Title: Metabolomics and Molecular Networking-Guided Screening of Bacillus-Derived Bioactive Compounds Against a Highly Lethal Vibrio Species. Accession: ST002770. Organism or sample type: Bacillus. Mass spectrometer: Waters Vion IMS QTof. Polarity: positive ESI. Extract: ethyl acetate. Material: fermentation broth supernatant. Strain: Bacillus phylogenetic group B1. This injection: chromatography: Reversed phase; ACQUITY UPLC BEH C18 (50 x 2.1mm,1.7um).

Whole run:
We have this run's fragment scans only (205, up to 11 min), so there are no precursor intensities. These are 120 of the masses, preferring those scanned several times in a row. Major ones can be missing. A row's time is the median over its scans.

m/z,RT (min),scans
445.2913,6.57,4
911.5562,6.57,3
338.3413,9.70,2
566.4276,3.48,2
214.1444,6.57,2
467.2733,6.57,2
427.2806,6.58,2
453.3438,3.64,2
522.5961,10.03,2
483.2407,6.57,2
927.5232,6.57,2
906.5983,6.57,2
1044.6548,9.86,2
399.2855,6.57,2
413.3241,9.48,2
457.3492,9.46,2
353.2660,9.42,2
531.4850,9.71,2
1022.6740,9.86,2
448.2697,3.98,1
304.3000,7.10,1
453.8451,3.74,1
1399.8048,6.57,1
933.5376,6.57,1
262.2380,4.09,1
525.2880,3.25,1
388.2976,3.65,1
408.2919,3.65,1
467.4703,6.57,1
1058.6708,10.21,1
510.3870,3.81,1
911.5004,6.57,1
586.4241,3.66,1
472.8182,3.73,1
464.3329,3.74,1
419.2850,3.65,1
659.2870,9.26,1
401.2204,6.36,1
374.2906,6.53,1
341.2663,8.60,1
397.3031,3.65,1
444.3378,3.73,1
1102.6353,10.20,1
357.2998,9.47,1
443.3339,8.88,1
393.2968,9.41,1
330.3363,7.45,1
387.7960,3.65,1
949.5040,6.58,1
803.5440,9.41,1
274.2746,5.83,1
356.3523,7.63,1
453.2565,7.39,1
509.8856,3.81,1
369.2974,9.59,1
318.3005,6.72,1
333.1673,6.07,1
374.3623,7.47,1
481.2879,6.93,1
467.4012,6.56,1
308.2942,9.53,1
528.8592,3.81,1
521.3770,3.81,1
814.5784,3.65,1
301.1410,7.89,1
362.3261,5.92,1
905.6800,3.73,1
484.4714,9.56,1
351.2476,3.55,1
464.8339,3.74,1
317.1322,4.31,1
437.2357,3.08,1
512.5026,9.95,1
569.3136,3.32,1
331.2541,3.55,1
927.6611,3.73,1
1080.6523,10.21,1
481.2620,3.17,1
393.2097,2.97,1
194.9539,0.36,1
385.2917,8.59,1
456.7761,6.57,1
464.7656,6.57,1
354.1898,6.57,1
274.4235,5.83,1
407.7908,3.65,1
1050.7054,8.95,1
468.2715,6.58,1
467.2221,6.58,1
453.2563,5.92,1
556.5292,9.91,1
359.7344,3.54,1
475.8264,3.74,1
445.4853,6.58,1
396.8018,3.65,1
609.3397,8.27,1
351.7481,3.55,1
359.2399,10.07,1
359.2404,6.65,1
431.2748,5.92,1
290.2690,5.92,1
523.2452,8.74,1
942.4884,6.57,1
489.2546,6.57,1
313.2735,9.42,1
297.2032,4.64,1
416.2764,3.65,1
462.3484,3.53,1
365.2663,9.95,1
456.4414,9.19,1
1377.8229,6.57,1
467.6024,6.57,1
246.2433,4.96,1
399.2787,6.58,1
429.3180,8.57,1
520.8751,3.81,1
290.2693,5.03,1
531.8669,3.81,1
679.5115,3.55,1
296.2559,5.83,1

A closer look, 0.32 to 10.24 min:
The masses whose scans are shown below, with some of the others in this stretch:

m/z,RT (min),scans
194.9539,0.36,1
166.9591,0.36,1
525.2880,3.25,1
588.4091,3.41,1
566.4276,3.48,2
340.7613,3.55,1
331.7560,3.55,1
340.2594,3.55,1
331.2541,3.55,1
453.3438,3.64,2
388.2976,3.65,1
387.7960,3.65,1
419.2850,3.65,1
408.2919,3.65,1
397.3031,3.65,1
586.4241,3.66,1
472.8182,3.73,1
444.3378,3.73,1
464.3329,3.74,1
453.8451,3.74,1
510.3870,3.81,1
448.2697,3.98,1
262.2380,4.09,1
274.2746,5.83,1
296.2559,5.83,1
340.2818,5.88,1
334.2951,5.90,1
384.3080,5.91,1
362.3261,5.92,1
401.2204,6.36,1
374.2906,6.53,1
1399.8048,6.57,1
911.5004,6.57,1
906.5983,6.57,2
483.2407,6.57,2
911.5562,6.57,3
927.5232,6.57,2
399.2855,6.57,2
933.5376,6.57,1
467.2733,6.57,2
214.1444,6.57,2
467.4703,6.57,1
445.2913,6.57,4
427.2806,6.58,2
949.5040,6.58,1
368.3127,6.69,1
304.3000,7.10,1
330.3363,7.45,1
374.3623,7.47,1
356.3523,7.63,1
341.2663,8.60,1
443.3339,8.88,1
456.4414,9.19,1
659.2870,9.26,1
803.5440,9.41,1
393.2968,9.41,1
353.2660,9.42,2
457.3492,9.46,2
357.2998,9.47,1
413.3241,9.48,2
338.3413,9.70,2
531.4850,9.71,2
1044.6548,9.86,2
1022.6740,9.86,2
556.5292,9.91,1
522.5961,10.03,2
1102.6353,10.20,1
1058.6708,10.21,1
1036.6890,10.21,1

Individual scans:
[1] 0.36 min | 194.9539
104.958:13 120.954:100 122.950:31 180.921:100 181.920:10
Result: Reads as inorganic or metal-containing ion.

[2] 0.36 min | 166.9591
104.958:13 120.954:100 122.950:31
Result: Reads as inorganic or metal-containing ion.

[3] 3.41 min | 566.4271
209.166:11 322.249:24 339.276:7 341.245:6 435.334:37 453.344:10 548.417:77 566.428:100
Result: Tentatively O=C1CCCCCNC(=O)CCCCCNC(=O)CCCCCNC(=O)CCCCCNC(=O)CCCCCN1 (C30H55N5O5, [M+H]+). Class: Lactams.
Possible structures for C30H55N5O5 [M+H]+ (probability): O=C1CCCCCNC(=O)CCCCCNC(=O)CCCCCNC(=O)CCCCCNC(=O)CCCCCN1 0.65; other 0.35
Peak formulas, by exact mass: 566.428 C30H56N5O5+ precursor; 548.417 C30H54N5O4+ loss of H2O; 453.344 C24H45N4O4+ loss of C6H11NO; 435.334 C24H43N4O3+ loss of C6H13NO2; 341.245 C18H33N2O4+; 339.276 C18H35N4O2+; 322.249 C18H32N3O2+; 209.166 C12H21N2O+

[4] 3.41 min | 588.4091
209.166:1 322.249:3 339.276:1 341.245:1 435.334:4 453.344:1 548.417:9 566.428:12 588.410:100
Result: Comes out with scan 3, and together they fit one molecule, C30H55N5O5, as [M+H]+ there and [M+Na]+ here. That would make the ion C30H55N5NaO5+.
Peak formulas, by exact mass: 588.410 C30H55N5NaO5+ precursor; 209.166 C12H21N2O+

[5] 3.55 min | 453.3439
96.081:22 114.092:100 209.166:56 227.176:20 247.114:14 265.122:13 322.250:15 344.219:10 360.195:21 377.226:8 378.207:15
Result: Best ion formula, uncertain: C24H45N4O4+.
Peak formulas, by exact mass: 322.250 C18H32N3O2+ loss of C6H13NO2; 227.176 C12H23N2O2+; 209.166 C12H21N2O+; 114.092 C6H12NO+; 96.081 C6H10N+

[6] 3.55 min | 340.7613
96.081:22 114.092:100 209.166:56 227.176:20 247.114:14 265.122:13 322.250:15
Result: Fragments with one fitting formula: 114.092 C6H12NO+, 96.081 C6H10N+. Formula: undetermined. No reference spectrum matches.

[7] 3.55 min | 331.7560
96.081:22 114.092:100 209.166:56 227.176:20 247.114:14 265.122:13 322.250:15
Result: Fragments with one fitting formula: 114.092 C6H12NO+, 96.081 C6H10N+. Formula: undetermined. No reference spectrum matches.

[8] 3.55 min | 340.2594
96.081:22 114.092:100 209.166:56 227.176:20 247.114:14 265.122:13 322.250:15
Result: Tentatively O=C1CCCCCNC(=O)CCCCCNC(=O)CCCCCN1 (C18H33N3O3, [M+H]+).
Possible structures (probability): O=C1CCCCCNC(=O)CCCCCNC(=O)CCCCCN1 as [M+H]+ 0.68; 6-[6-(6-aminohexanoylamino)hexanoylamino]hexanoic acid, NCCCCCC(=O)NCCCCCC(=O)NCCCCCC(=O)O as [M+H-H2O]+ 0.05; other 0.27
Peak formulas, by exact mass: 322.250 C18H32N3O2+ loss of H2O; 227.176 C12H23N2O2+ loss of C6H11NO; 209.166 C12H21N2O+ loss of C6H13NO2; 114.092 C6H12NO+; 96.081 C6H10N+

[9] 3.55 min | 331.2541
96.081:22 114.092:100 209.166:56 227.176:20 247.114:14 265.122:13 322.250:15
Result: Fragments with one fitting formula: 114.092 C6H12NO+, 96.081 C6H10N+. Formula: undetermined. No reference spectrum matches.

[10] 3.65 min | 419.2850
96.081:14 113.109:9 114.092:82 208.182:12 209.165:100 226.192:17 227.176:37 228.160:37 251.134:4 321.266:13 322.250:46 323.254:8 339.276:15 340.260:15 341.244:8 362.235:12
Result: Fragments with one fitting formula: 114.092 C6H12NO+, 96.081 C6H10N+. Formula: undetermined. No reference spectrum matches.

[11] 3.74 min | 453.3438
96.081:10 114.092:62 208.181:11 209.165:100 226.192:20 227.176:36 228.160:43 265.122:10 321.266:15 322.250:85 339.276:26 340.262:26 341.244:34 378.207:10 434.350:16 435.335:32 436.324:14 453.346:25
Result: Ion formula C24H45N4O4+; adduct and structure open. Class: Lactams.
Peak formulas, by exact mass: 453.346 C24H45N4O4+ precursor; 435.335 C24H43N4O3+ loss of H2O; 341.244 C18H33N2O4+ loss of C6H12N2; 339.276 C18H35N4O2+ loss of C6H10O2; 322.250 C18H32N3O2+ loss of C6H13NO2; 321.266 C18H33N4O+ loss of C6H12O3; 228.160 C12H22NO3+; 227.176 C12H23N2O2+; 226.192 C12H24N3O+; 209.165 C12H21N2O+; 208.181 C12H22N3+; 114.092 C6H12NO+; 96.081 C6H10N+

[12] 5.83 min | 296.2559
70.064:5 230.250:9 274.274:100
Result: Best ion formula, uncertain: C16H35NNaO2+. Some main peaks are unassigned, so the spectrum may be mixed.

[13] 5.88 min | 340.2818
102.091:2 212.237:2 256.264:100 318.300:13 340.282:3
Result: C18H39NNaO3+; most likely C18H39NO3 as [M+Na]+. No structure assigned. Class: Organonitrogen compounds. Another ion of the same compound would help confirm this.
Peak formulas, by exact mass: 340.282 C18H39NNaO3+ precursor; 256.264 C16H34NO+ loss of C2H5NaO2

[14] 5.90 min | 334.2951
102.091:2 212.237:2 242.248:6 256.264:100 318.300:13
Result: Ion formula C18H40NO4+; adduct and structure open.
Peak formulas, by exact mass: 256.264 C16H34NO+ loss of C2H6O3; 242.248 C15H32NO+ loss of C3H8O3

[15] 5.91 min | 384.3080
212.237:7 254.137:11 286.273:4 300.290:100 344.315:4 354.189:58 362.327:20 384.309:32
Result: Ion formula C20H43NNaO4+; adduct and structure open. Another ion of the same compound would help confirm this.
Peak formulas, by exact mass: 384.309 C20H43NNaO4+ precursor; 300.290 C18H38NO2+ loss of C2H5NaO2; 286.273 C17H36NO2+ loss of C3H7NaO2; 212.237 C14H30N+ loss of C6H13NaO4

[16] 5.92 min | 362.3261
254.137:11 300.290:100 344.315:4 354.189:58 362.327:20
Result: Ion formula C20H44NO4+; adduct and structure open. A better scan would help confirm this.
Possible structures (probability): CCCCCCCCCCCCN(CCOCCO)CCOCCO as [M+H]+ 0.07; 2-dodecoxyethyl-tris(2-hydroxyethyl)azanium, CCCCCCCCCCCCOCC[N+](CCO)(CCO)CCO as [M]+ 0.03; other 0.90
Peak formulas, by exact mass: 362.327 C20H44NO4+ precursor; 300.290 C18H38NO2+ loss of C2H6O2

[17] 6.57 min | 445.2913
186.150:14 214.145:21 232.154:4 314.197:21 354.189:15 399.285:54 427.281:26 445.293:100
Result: C22H41N2O7+; most likely C22H40N2O7 as [M+H]+. No structure assigned. Another ion of the same compound would help confirm this.
Peak formulas, by exact mass: 445.293 C22H41N2O7+ precursor; 427.281 C22H39N2O6+ loss of H2O; 399.285 C21H39N2O5+ loss of CH2O2; 314.197 C16H28NO5+ loss of C6H13NO2; 232.154 C11H22NO4+; 214.145 C11H20NO3+; 186.150 C10H20NO2+

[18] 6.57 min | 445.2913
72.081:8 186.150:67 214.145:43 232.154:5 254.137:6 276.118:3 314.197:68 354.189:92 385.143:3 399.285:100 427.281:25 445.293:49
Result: C22H41N2O7+; most likely C22H40N2O7 as [M+H]+. No structure assigned. Another ion of the same compound would help confirm this.
Peak formulas, by exact mass: 445.293 C22H41N2O7+ precursor; 427.281 C22H39N2O6+ loss of H2O; 399.285 C21H39N2O5+ loss of CH2O2; 314.197 C16H28NO5+ loss of C6H13NO2; 232.154 C11H22NO4+; 214.145 C11H20NO3+; 186.150 C10H20NO2+; 72.081 C4H10N+

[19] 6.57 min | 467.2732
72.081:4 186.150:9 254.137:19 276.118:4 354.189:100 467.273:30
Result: Comes out with scan 17, and the two masses fit one molecule, C22H40N2O7, as [M+H]+ there and [M+Na]+ here. So this ion is probably C22H40N2NaO7+.
Peak formulas, by exact mass: 467.273 C22H40N2NaO7+ precursor; 254.137 C11H21NNaO4+; 186.150 C10H20NO2+; 72.081 C4H10N+

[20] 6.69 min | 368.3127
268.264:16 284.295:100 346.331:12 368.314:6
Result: Ion formula C20H43NNaO3+; adduct and structure open. Another ion of the same compound would help confirm this.
Peak formulas, by exact mass: 368.314 C20H43NNaO3+ precursor; 284.295 C18H38NO+ loss of C2H5NaO2; 268.264 C17H34NO+

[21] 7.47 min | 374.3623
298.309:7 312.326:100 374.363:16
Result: Best ion formula, uncertain: C22H48NO3+.
Peak formulas, by exact mass: 374.363 C22H48NO3+ precursor; 312.326 C20H42NO+ loss of C2H6O2

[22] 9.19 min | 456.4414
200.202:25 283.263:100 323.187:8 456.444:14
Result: Ion formula C28H58NO3+; adduct and structure open.
Peak formulas, by exact mass: 456.444 C28H58NO3+ precursor; 283.263 C18H35O2+ loss of C10H23NO; 200.202 C12H26NO+

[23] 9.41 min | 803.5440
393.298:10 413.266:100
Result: Best ion formula, uncertain: C48H76NaO8+. Class: Steroids and steroid derivatives.
Peak formulas, by exact mass: 413.266 C24H38NaO4+; 393.298 C22H42NaO4+

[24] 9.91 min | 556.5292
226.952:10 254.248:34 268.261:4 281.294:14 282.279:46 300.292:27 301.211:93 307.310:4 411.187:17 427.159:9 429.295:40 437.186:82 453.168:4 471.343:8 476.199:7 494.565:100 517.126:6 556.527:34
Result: Best ion formula, uncertain: C34H70NO4+. Some main peaks are unassigned, so the spectrum may be mixed.

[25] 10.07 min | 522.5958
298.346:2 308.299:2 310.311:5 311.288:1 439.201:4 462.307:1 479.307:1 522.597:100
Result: Best ion formula, uncertain: C36H76N+. A better scan would help confirm this.

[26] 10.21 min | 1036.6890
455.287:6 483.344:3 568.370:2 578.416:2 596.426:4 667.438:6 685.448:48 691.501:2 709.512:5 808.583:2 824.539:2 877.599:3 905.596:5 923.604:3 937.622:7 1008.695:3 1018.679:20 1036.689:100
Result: Ion formula C53H94N7O13+; adduct and structure open. Class: Peptidomimetics.
Peak formulas, by exact mass: 1036.689 C53H94N7O13+ precursor; 1018.679 C53H92N7O12+ loss of H2O; 1008.695 C52H94N7O12+ loss of CO; 937.622 C48H85N6O12+ loss of C5H9NO; 923.604 C47H83N6O12+ loss of C6H11NO

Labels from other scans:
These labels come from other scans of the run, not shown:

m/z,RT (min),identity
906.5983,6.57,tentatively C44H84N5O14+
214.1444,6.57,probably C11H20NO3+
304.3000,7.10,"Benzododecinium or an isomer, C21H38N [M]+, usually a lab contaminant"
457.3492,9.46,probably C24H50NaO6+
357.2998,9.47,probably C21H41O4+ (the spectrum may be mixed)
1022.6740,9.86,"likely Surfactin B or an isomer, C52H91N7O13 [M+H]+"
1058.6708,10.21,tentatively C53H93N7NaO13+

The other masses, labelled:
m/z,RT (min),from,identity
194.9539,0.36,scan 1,probably an inorganic or metal-containing ion
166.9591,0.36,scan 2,probably an inorganic or metal-containing ion
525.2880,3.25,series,"likely a PEG-type polymer or detergent, in a series with steps of C2H4O"
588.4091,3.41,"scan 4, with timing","probably [M+Na]+ of the molecule that gives 566.4276 (C30H55N5O5), usually a lab contaminant"
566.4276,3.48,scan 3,"tentatively O=C1CCCCCNC(=O)CCCCCNC(=O)CCCCCNC(=O)CCCCCNC(=O)CCCCCN1, C30H55N5O5 [M+H]+, usually a lab contaminant"
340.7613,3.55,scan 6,unknown
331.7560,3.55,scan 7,unknown
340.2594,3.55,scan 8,"tentatively O=C1CCCCCNC(=O)CCCCCNC(=O)CCCCCN1, C18H33N3O3 [M+H]+, usually a lab contaminant"
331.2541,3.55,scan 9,unknown
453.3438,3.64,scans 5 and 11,tentatively C24H45N4O4+
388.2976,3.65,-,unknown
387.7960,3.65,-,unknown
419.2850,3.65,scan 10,unknown
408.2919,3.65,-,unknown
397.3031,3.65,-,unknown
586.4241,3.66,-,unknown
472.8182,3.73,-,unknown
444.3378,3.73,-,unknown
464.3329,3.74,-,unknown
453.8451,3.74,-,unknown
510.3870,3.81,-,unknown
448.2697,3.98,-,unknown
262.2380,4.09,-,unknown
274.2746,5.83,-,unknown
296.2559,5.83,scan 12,tentatively C16H35NNaO2+ (the spectrum may be mixed)
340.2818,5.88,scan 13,probably C18H39NO3 [M+Na]+
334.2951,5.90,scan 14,C18H40NO4+
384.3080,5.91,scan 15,probably C20H43NNaO4+
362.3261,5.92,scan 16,probably C20H44NO4+
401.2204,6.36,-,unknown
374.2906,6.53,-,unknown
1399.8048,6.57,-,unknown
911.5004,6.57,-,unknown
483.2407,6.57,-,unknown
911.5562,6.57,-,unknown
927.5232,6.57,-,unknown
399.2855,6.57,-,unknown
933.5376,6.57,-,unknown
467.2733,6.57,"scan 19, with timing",probably [M+Na]+ of the molecule that gives 445.2913 (C22H40N2O7)
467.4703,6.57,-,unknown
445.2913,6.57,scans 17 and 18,probably C22H40N2O7 [M+H]+
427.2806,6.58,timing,probably [M+H-H2O]+ of the molecule that gives 445.2913 (C22H40N2O7)
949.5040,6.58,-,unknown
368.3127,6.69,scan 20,probably C20H43NNaO3+
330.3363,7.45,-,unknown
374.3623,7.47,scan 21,tentatively C22H48NO3+
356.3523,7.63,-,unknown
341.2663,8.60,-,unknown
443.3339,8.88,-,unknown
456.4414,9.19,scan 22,C28H58NO3+
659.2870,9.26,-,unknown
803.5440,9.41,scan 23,tentatively C48H76NaO8+
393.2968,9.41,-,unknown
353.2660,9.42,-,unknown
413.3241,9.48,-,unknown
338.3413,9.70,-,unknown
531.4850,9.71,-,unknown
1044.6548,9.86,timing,probably [M+Na]+ of the molecule that gives 1022.6740 (likely Surfactin B or an isomer)
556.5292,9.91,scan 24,tentatively C34H70NO4+ (the spectrum may be mixed)
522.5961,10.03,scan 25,tentatively C36H76N+
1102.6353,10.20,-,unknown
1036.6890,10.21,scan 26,C53H94N7O13+

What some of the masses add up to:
- At 3.48 min, 2 masses probably come from one molecule, tentatively O=C1CCCCCNC(=O)CCCCCNC(=O)CCCCCNC(=O)CCCCCNC(=O)CCCCCN1 (C30H55N5O5), usually a lab contaminant: 566.4276 [M+H]+ and 588.4091 [M+Na]+.
- At 6.57 min, 3 masses probably come from one molecule, C22H40N2O7: 445.2913 [M+H]+, 467.2733 [M+Na]+ and 427.2806 [M+H-H2O]+.
- At 9.86 min, 2 masses probably come from one molecule, likely Surfactin B or an isomer (C52H91N7O13): 1022.6740 [M+H]+ and 1044.6548 [M+Na]+.